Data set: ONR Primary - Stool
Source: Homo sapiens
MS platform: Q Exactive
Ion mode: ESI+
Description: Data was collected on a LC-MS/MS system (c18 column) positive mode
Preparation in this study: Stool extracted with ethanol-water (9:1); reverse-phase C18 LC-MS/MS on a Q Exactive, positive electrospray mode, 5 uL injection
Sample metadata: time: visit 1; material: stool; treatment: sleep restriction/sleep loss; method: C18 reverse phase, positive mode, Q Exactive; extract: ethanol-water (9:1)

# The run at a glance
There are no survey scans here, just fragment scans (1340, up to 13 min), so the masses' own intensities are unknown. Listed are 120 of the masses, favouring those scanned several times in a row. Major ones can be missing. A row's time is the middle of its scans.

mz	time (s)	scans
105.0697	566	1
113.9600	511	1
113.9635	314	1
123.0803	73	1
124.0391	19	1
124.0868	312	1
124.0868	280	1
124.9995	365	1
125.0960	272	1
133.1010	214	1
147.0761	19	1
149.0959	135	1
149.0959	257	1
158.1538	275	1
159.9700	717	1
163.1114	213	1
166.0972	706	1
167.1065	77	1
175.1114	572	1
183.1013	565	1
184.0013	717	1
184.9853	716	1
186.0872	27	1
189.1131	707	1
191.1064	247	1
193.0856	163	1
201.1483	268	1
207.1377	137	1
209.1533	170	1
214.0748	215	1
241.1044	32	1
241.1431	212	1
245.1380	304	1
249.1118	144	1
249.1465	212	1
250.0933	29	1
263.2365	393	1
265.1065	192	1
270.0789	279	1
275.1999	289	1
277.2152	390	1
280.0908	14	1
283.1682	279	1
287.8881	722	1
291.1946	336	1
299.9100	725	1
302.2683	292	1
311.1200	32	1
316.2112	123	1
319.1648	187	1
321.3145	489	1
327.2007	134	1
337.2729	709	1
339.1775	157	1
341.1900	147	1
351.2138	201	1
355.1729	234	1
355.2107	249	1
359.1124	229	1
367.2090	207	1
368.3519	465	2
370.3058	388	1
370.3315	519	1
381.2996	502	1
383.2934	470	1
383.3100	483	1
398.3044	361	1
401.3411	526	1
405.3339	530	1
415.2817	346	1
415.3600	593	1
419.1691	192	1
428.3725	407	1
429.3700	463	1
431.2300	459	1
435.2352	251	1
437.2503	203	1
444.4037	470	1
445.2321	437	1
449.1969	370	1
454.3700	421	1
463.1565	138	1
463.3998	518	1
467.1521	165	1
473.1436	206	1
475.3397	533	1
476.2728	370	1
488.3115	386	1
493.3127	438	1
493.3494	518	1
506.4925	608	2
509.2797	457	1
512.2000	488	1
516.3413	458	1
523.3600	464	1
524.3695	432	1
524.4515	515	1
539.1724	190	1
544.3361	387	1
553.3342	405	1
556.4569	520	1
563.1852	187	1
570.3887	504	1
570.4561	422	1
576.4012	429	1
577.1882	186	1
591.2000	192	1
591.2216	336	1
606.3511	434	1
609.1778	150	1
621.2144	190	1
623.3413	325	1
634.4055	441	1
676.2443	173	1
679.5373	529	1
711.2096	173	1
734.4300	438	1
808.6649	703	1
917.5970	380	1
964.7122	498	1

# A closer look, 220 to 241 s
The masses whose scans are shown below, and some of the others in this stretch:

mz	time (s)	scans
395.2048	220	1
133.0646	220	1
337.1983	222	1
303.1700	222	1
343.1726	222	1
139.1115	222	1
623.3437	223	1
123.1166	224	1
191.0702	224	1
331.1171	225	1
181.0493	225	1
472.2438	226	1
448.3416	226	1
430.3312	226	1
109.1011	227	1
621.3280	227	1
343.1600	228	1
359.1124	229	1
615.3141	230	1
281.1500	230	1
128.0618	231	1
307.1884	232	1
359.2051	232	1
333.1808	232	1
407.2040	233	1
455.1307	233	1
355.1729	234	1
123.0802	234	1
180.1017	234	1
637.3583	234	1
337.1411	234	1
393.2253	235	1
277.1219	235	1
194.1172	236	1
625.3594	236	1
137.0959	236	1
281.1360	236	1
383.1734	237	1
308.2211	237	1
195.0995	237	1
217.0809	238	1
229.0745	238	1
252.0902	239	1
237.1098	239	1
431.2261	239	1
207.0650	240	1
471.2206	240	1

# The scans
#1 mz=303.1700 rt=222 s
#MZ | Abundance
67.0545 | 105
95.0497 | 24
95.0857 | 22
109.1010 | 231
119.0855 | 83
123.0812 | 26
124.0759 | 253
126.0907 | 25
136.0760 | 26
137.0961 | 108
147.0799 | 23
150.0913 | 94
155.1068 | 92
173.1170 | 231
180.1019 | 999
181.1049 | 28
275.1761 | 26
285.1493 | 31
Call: Best ion formula, uncertain: C17H23N2O3+. Estimated probability 0.65.
Peaks: 67.0545 C5H7+; 109.1010 C8H13+; 119.0855 C9H11+; 124.0759 C7H10NO+; 137.0961 C9H13O+; 150.0913 C9H12NO+; 155.1068 C9H15O2+; 173.1170 C9H17O3+; 180.1019 C10H14NO2+

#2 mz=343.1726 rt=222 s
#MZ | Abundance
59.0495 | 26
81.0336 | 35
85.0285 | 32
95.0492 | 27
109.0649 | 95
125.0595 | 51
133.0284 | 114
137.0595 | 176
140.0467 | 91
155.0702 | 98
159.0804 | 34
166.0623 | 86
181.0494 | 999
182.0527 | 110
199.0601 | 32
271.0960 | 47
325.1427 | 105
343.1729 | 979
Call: Small ions: 125.0595 C7H9O2+, 109.0649 C7H9O+. Candidate ion formulas, none certain: C15H28NaO7+ 0.10. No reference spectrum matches.

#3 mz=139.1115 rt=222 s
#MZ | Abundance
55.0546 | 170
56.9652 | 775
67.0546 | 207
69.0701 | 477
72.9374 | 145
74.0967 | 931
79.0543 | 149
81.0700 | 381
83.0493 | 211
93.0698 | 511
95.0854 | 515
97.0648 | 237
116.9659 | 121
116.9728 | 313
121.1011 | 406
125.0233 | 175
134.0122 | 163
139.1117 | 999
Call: Ion formula C9H15O+; adduct and structure open. Estimated probability 1.00.
Chance of each structure: Trans,cis-2,6-Nonadienal, CCC=CCCC=CC=O as [M+H]+ (0.05); 4-Hydroxynonenal, CCCCCC(O)C=CC=O as [M+H-H2O]+ (0.05); 2-prop-2-enylcyclohexan-1-one, C=CCC1CCCCC1=O as [M+H]+ (0.03); something else (0.87)
Peaks: 55.0546 C4H7+; 67.0546 C5H7+; 69.0701 C5H9+; 79.0543 C6H7+; 81.0700 C6H9+; 83.0493 C5H7O+; 93.0698 C7H9+; 95.0854 C7H11+; 97.0648 C6H9O+; 121.1011 C9H13+; 139.1117 C9H15O+ (precursor)

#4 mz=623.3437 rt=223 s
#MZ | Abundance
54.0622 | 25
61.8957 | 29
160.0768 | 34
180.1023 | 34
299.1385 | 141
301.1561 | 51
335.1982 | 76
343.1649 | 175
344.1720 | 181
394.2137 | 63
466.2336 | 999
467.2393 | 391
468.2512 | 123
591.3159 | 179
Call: Best ion formula, uncertain: C34H47N4O7+. Estimated probability 0.66.
Peaks: 299.1385 C17H19N2O3+; 343.1649 C19H23N2O4+; 344.1720 C19H24N2O4+•; 466.2336 C26H32N3O5+; 468.2512 C31H34NO3+; 591.3159 C33H43N4O6+

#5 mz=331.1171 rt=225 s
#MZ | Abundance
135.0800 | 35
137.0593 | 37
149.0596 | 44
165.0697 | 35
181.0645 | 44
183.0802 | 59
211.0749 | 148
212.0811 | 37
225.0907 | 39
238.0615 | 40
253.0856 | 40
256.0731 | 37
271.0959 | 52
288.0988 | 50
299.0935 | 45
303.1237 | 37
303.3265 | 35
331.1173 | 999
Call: Best ion formula, uncertain: C18H19O6+. Estimated probability 0.88.
Chance of each structure for C18H18O6 [M+H]+: COc1c2c(c(C=O)c3c(COC(C)=O)coc13)C(C)C(O)C=C2 (0.10); Simplicildone A, COCc1c(O)cc(C)c2c1Oc1c(C)cc(O)c(C)c1OC2=O (0.04); something else (0.86)
Peaks: 135.0800 C9H11O+; 137.0593 C8H9O2+; 149.0596 C9H9O2+; 165.0697 C13H9+; 181.0645 C13H9O+; 183.0802 C13H11O+; 211.0749 C14H11O2+; 225.0907 C15H13O2+; 238.0615 C15H10O3+•; 253.0856 C16H13O3+; 256.0731 C15H12O4+•; 271.0959 C16H15O4+; 288.0988 C16H16O5+•; 303.1237 C17H19O5+; 331.1173 C18H19O6+ (precursor)

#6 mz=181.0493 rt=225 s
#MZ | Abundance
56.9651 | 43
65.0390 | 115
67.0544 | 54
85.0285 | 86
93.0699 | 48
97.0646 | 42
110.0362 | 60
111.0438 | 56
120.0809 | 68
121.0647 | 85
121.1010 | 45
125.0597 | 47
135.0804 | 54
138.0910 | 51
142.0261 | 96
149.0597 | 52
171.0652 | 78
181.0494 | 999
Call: Candidate ion formulas, none certain: C9H9O4+ 0.76. Under C9H9O4+: fragment formulas: 125.0597 C7H9O2+, 111.0438 C6H7O2+, 97.0646 C6H9O+, 93.0699 C7H9+, 85.0285 C4H5O2+, 67.0544 C5H7+, 65.0390 C5H5+. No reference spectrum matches.

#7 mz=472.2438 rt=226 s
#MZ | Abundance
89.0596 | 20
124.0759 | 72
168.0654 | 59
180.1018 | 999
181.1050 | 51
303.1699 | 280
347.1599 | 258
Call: Small ions: 168.0654 C8H10NO3+, 124.0759 C7H10NO+. Candidate ion formulas, none certain: C25H34N3O6+ 0.43. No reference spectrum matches.

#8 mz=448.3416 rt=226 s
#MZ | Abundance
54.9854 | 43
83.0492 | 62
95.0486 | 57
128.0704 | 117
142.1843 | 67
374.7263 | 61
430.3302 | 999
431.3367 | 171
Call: Ion formula C27H46NO4+; adduct and structure open. Estimated probability 1.00. Likely class: Steroids and steroid derivatives.
Peaks: 83.0492 C5H7O+; 95.0486 C6H7O+; 128.0704 C6H10NO2+; 430.3302 C27H44NO3+

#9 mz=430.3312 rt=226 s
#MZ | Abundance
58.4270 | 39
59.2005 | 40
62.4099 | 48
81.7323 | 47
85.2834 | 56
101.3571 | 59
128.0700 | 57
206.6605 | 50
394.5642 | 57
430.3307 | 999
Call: Ion formula C27H44NO3+; adduct and structure open. A better scan would help confirm this.

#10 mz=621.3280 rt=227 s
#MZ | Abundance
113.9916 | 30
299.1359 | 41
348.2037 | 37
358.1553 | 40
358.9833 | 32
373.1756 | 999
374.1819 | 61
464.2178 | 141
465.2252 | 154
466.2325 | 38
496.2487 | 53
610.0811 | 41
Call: Best ion formula, uncertain: C34H45N4O7+. Estimated probability 0.74.
Peaks: 358.1553 C22H20N3O2+; 373.1756 C20H25N2O5+; 464.2178 C26H30N3O5+; 496.2487 C32H34NO4+

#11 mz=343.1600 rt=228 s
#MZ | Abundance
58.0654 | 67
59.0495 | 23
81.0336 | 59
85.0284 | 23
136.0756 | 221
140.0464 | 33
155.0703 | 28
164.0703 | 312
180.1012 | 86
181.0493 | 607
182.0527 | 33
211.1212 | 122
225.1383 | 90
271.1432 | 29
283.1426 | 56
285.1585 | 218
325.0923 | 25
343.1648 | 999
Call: Small ions: 136.0756 C8H10NO+, 81.0336 C5H5O+, 58.0654 C3H8N+. Often a marker: 136.0756 (tyrosine immonium); isomers are possible. No confident formula. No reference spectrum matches.

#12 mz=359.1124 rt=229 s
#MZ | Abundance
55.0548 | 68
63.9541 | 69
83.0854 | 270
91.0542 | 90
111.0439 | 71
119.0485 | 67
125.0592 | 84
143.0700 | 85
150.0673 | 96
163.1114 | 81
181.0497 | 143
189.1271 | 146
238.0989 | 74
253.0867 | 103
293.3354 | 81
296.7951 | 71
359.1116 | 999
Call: Best ion formula, uncertain: C19H19O7+. This ion alone may not settle the call. Estimated probability 0.51.
Peaks: 55.0548 C4H7+; 83.0854 C6H11+; 91.0542 C7H7+; 111.0439 C6H7O2+; 119.0485 C8H7O+; 125.0592 C7H9O2+; 143.0700 C7H11O3+; 150.0673 C9H10O2+•; 163.1114 C11H15O+; 181.0497 C9H9O4+; 238.0989 C16H14O2+•; 253.0867 C16H13O3+; 359.1116 C19H19O7+ (precursor)

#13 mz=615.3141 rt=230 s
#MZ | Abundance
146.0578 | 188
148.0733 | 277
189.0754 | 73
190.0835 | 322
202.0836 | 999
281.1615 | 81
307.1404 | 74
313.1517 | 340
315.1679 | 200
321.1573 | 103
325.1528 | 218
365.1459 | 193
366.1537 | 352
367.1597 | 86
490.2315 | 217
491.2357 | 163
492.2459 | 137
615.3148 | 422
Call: [M+Na]+ of C33H44N4O6; best candidate, uncertain: Urobilinogen, CCC1=C(C)C(Cc2[nH]c(Cc3[nH]c(CC4NC(=O)C(C)=C4CC)c(C)c3CCC(=O)O)c(CCC(=O)O)c2C)NC1=O. Estimated probability 0.64. Likely class: Tetrapyrroles and derivatives.
Chance of each structure for C33H44N4O6 [M+Na]+: Urobilinogen, CCC1=C(C)C(Cc2[nH]c(Cc3[nH]c(CC4NC(=O)C(C)=C4CC)c(C)c3CCC(=O)O)c(CCC(=O)O)c2C)NC1=O (0.64); CCC1=C(C)C(Cc2[nH]c(Cc3[nH]c(CC4NC(=O)C(CC)=C4C)c(C)c3CCC(=O)O)c(CCC(=O)O)c2C)NC1=O (0.04); something else (0.32)
Peaks: 146.0578 C7H9NNaO+; 148.0733 C7H11NNaO+; 190.0835 C9H13NNaO2+; 202.0836 C10H13NNaO2+; 315.1679 C16H24N2NaO3+; 321.1573 C18H22N2NaO2+; 325.1528 C17H22N2NaO3+; 492.2459 C26H35N3NaO5+; 615.3148 C33H44N4NaO6+ (precursor)

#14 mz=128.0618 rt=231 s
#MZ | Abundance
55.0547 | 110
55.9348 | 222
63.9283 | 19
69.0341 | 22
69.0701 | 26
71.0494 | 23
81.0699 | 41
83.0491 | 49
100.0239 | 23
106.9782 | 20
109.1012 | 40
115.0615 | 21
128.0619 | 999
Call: No confident formula. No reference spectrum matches.

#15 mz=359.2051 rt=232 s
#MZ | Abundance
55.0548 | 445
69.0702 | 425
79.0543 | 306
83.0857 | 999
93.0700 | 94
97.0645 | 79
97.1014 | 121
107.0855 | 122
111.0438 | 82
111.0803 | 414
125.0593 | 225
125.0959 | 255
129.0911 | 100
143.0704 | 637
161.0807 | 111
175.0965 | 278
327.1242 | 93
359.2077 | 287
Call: Best ion formula, uncertain: C18H31O7+. Estimated probability 0.57.
Chance of each structure for C18H30O7 [M+H]+: 9-[(8-carboxyoctanoyl)oxy]-9-oxononanoic acid, O=C(O)CCCCCCCC(=O)OC(=O)CCCCCCCC(=O)O (0.16); something else (0.84)
Peaks: 55.0548 C4H7+; 69.0702 C5H9+; 79.0543 C6H7+; 83.0857 C6H11+; 93.0700 C7H9+; 97.0645 C6H9O+; 97.1014 C7H13+; 107.0855 C8H11+; 111.0438 C6H7O2+; 111.0803 C7H11O+; 125.0593 C7H9O2+; 125.0959 C8H13O+; 129.0911 C7H13O2+; 143.0704 C7H11O3+; 161.0807 C7H13O4+; 175.0965 C8H15O4+; 359.2077 C18H31O7+ (precursor)

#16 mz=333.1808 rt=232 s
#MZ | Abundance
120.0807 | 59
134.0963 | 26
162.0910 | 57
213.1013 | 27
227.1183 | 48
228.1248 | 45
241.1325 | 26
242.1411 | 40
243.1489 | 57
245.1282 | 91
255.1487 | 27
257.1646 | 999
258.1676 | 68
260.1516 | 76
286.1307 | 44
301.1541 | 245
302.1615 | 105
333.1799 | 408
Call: Likely formula C18H24N2O4 ([M+H]+, ion C18H25N2O4+). Estimated probability 0.98.
Peaks: 120.0807 C8H10N+; 162.0910 C10H12NO+; 227.1183 C14H15N2O+; 243.1489 C15H19N2O+; 245.1282 C14H17N2O2+; 257.1646 C16H21N2O+; 301.1541 C17H21N2O3+; 302.1615 C17H22N2O3+•; 333.1799 C18H25N2O4+ (precursor)

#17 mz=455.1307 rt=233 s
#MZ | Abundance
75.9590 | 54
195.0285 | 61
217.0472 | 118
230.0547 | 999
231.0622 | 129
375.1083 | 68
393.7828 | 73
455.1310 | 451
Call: Likely formula C22H24O9 ([M+Na]+, ion C22H24NaO9+). Estimated probability 0.95.
Chance of each structure for C22H24O9 [M+Na]+: COc1cc(C(=O)C(CO)Oc2c(OC)cc(C=CC=O)cc2OC)cc(OC)c1O (in silico) (0.15); COC(=O)C=Cc1ccc(OC(CO)C(=O)c2cc(OC)c(O)c(OC)c2)c(OC)c1 (in silico) (0.07); something else (0.78)
Peaks: 195.0285 C9H7O5+; 217.0472 C10H10NaO4+; 230.0547 C11H11NaO4+•; 231.0622 C11H12NaO4+; 375.1083 C19H19O8+; 455.1310 C22H24NaO9+ (precursor)

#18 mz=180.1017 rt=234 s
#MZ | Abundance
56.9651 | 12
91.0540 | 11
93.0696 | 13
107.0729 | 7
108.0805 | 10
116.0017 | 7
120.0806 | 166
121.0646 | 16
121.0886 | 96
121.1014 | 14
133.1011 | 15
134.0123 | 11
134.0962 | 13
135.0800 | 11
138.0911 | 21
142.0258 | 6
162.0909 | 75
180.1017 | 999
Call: Likely formula C10H13NO2 ([M+H]+, ion C10H14NO2+). Estimated probability 0.78. Likely class: Pyridines and derivatives.
Peaks: 91.0540 C7H7+; 93.0696 C7H9+; 108.0805 C7H10N+; 120.0806 C8H10N+; 121.0646 C8H9O+; 121.0886 C8H11N+•; 121.1014 C9H13+; 134.0962 C9H12N+; 135.0800 C9H11O+; 138.0911 C8H12NO+; 162.0909 C10H12NO+; 180.1017 C10H14NO2+ (precursor)

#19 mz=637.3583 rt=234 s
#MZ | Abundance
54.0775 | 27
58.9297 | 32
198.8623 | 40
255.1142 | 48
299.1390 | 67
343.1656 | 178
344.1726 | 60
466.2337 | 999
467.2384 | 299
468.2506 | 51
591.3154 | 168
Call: Best ion formula, uncertain: C35H49N4O7+. Estimated probability 0.69.
Peaks: 299.1390 C17H19N2O3+; 343.1656 C19H23N2O4+; 466.2337 C26H32N3O5+; 591.3154 C33H43N4O6+

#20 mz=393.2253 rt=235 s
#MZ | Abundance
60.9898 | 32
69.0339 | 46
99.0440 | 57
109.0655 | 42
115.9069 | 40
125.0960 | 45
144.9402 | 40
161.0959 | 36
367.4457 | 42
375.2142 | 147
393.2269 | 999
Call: Best ion formula, uncertain: C22H33O6+. A better scan would help confirm this.

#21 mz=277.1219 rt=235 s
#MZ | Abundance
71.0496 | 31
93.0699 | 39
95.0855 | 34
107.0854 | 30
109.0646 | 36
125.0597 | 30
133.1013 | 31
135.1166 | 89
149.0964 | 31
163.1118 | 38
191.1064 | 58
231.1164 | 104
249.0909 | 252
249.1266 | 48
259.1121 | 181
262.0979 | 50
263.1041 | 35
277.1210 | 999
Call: Ion formula C19H17O2+; adduct and structure open. Estimated probability 1.00.
Peaks: 71.0496 C4H7O+; 93.0699 C7H9+; 95.0855 C7H11+; 107.0854 C8H11+; 109.0646 C7H9O+; 125.0597 C7H9O2+; 231.1164 C18H15+; 249.0909 C17H13O2+; 249.1266 C18H17O+; 259.1121 C19H15O+; 262.0979 C18H14O2+•; 277.1210 C19H17O2+ (precursor)

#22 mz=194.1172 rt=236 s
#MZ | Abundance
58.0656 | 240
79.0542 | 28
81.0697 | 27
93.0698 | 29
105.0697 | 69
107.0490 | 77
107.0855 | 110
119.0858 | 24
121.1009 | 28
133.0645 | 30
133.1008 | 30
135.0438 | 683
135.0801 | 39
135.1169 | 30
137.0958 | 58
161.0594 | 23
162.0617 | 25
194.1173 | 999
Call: Ion formula C11H16NO2+; adduct and structure open. Estimated probability 1.00.
Peaks: 58.0656 C3H8N+; 79.0542 C6H7+; 93.0698 C7H9+; 105.0697 C8H9+; 107.0490 C7H7O+; 107.0855 C8H11+; 121.1009 C9H13+; 133.0645 C9H9O+; 133.1008 C10H13+; 135.0438 C8H7O2+; 135.0801 C9H11O+; 135.1169 C10H15+; 137.0958 C9H13O+; 194.1173 C11H16NO2+ (precursor)

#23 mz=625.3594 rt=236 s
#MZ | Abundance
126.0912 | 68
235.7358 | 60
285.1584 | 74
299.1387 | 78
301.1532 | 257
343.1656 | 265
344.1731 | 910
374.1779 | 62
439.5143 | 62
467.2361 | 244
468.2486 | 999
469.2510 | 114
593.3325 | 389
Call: Likely formula C34H48N4O7 ([M+H]+, ion C34H49N4O7+). Estimated probability 0.95. Likely class: Tetrapyrroles and derivatives.
Peaks: 126.0912 C7H12NO+; 285.1584 C17H21N2O2+; 299.1387 C17H19N2O3+; 301.1532 C17H21N2O3+; 343.1656 C19H23N2O4+; 344.1731 C19H24N2O4+•; 468.2486 C26H34N3O5+; 593.3325 C33H45N4O6+

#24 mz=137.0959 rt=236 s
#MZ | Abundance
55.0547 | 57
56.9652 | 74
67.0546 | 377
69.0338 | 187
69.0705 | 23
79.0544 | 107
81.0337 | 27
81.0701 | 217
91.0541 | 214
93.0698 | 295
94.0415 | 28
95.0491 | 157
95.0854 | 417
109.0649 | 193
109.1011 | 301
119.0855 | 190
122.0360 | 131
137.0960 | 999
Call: Ion formula C9H13O+; adduct and structure open. Estimated probability 1.00.
Peaks: 55.0547 C4H7+; 67.0546 C5H7+; 69.0338 C4H5O+; 69.0705 C5H9+; 79.0544 C6H7+; 81.0337 C5H5O+; 81.0701 C6H9+; 91.0541 C7H7+; 93.0698 C7H9+; 95.0491 C6H7O+; 95.0854 C7H11+; 109.0649 C7H9O+; 109.1011 C8H13+; 119.0855 C9H11+; 137.0960 C9H13O+ (precursor)

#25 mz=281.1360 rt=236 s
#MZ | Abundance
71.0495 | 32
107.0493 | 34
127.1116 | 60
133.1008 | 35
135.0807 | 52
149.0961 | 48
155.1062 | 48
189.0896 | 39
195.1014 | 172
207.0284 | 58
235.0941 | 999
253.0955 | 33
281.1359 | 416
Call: Losses from the precursor: C2H6O to 235.0941. Small ions: 127.1116 C8H15O+. Candidate ion formulas, none certain: C13H22NaO5+ 0.09. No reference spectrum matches.

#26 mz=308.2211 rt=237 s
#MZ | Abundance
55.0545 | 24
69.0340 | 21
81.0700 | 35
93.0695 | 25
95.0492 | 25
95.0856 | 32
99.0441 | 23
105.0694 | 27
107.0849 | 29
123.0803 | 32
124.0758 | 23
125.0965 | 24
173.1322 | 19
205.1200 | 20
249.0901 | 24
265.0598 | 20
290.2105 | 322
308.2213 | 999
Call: Likely formula C18H29NO3 ([M+H]+, ion C18H30NO3+). Estimated probability 0.71.
Chance of each structure for C18H29NO3 [M+H]+: O=C(O)CC1(CN2CC3(CCCCC3)CC2=O)CCCCC1 (0.15); CCC(=O)CCC=CCCC=CC=CC(=O)NCC(C)(C)O (0.07); 12-(4-hydroxyanilino)dodecanoic acid, O=C(O)CCCCCCCCCCCNc1ccc(O)cc1 (0.04); something else (0.74)
Peaks: 55.0545 C4H7+; 69.0340 C4H5O+; 81.0700 C6H9+; 93.0695 C7H9+; 95.0492 C6H7O+; 95.0856 C7H11+; 99.0441 C5H7O2+; 105.0694 C8H9+; 107.0849 C8H11+; 123.0803 C8H11O+; 124.0758 C7H10NO+; 125.0965 C8H13O+; 173.1322 C13H17+; 290.2105 C18H28NO2+; 308.2213 C18H30NO3+ (precursor)

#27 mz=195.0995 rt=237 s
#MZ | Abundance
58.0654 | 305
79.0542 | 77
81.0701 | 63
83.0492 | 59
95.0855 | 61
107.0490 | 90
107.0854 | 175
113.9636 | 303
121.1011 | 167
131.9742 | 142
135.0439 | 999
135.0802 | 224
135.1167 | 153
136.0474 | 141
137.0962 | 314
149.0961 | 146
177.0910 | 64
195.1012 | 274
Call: Best ion formula, uncertain: C9H16NaO3+. This spectrum alone may not be enough to confirm it.

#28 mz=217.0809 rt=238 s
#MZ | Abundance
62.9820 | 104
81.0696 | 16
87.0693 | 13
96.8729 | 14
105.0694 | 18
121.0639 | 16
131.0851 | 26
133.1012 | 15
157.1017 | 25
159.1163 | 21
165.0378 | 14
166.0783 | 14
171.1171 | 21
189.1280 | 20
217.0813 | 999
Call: Small ions: 157.1017 C12H13+, 131.0851 C10H11+, 105.0694 C8H9+. No confident formula. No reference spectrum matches.

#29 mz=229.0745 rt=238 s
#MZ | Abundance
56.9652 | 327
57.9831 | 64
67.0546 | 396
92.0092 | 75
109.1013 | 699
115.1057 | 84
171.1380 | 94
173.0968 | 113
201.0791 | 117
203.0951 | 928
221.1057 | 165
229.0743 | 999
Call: Losses from the precursor: CO to 201.0791. Small ions: 109.1013 C8H13+, 67.0546 C5H7+. No confident formula. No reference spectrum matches.

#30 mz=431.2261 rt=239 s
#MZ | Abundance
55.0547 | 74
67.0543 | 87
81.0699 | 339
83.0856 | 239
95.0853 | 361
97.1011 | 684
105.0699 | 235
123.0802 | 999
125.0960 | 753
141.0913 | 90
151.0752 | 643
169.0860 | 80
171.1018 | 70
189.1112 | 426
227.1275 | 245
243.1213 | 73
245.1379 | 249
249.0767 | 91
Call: Best ion formula, uncertain: C21H35O9+.
Peaks: 55.0547 C4H7+; 67.0543 C5H7+; 81.0699 C6H9+; 83.0856 C6H11+; 95.0853 C7H11+; 97.1011 C7H13+; 105.0699 C8H9+; 123.0802 C8H11O+; 125.0960 C8H13O+; 141.0913 C8H13O2+; 151.0752 C9H11O2+; 169.0860 C9H13O3+; 171.1018 C9H15O3+; 189.1112 C9H17O4+; 227.1275 C12H19O4+; 245.1379 C12H21O5+

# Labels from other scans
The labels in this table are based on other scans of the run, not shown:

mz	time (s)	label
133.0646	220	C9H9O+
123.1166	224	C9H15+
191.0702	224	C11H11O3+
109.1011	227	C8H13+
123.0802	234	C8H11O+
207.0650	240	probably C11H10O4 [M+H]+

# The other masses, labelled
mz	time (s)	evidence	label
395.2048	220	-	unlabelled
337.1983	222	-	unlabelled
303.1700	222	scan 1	tentatively C17H23N2O3+
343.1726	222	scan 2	unlabelled
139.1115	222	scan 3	C9H15O+
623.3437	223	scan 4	tentatively C34H47N4O7+
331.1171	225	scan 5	tentatively C18H19O6+
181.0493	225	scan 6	unlabelled
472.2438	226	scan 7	unlabelled
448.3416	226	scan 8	C27H46NO4+
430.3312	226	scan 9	probably C27H44NO3+
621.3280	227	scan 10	tentatively C34H45N4O7+
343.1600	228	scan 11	unlabelled
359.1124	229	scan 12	tentatively C19H19O7+
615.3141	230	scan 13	tentatively Urobilinogen, C33H44N4O6 [M+Na]+
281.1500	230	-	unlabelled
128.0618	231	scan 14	unlabelled
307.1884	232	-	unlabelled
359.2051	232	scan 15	tentatively C18H31O7+
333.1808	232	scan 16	probably C18H24N2O4 [M+H]+
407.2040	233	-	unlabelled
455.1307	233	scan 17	probably C22H24O9 [M+Na]+
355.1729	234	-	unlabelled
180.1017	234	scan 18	probably C10H13NO2 [M+H]+
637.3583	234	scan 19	tentatively C35H49N4O7+
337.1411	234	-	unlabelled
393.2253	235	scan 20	tentatively C22H33O6+
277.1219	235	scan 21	C19H17O2+
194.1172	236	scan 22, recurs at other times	C11H16NO2+ (perhaps background, or a peak's tail)
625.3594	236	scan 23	probably C34H48N4O7 [M+H]+
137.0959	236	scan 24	C9H13O+
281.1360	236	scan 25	unlabelled
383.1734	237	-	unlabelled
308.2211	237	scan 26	probably C18H29NO3 [M+H]+
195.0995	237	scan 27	tentatively C9H16NaO3+
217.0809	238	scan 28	unlabelled
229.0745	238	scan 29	unlabelled
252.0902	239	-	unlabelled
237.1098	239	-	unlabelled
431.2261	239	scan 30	tentatively C21H35O9+
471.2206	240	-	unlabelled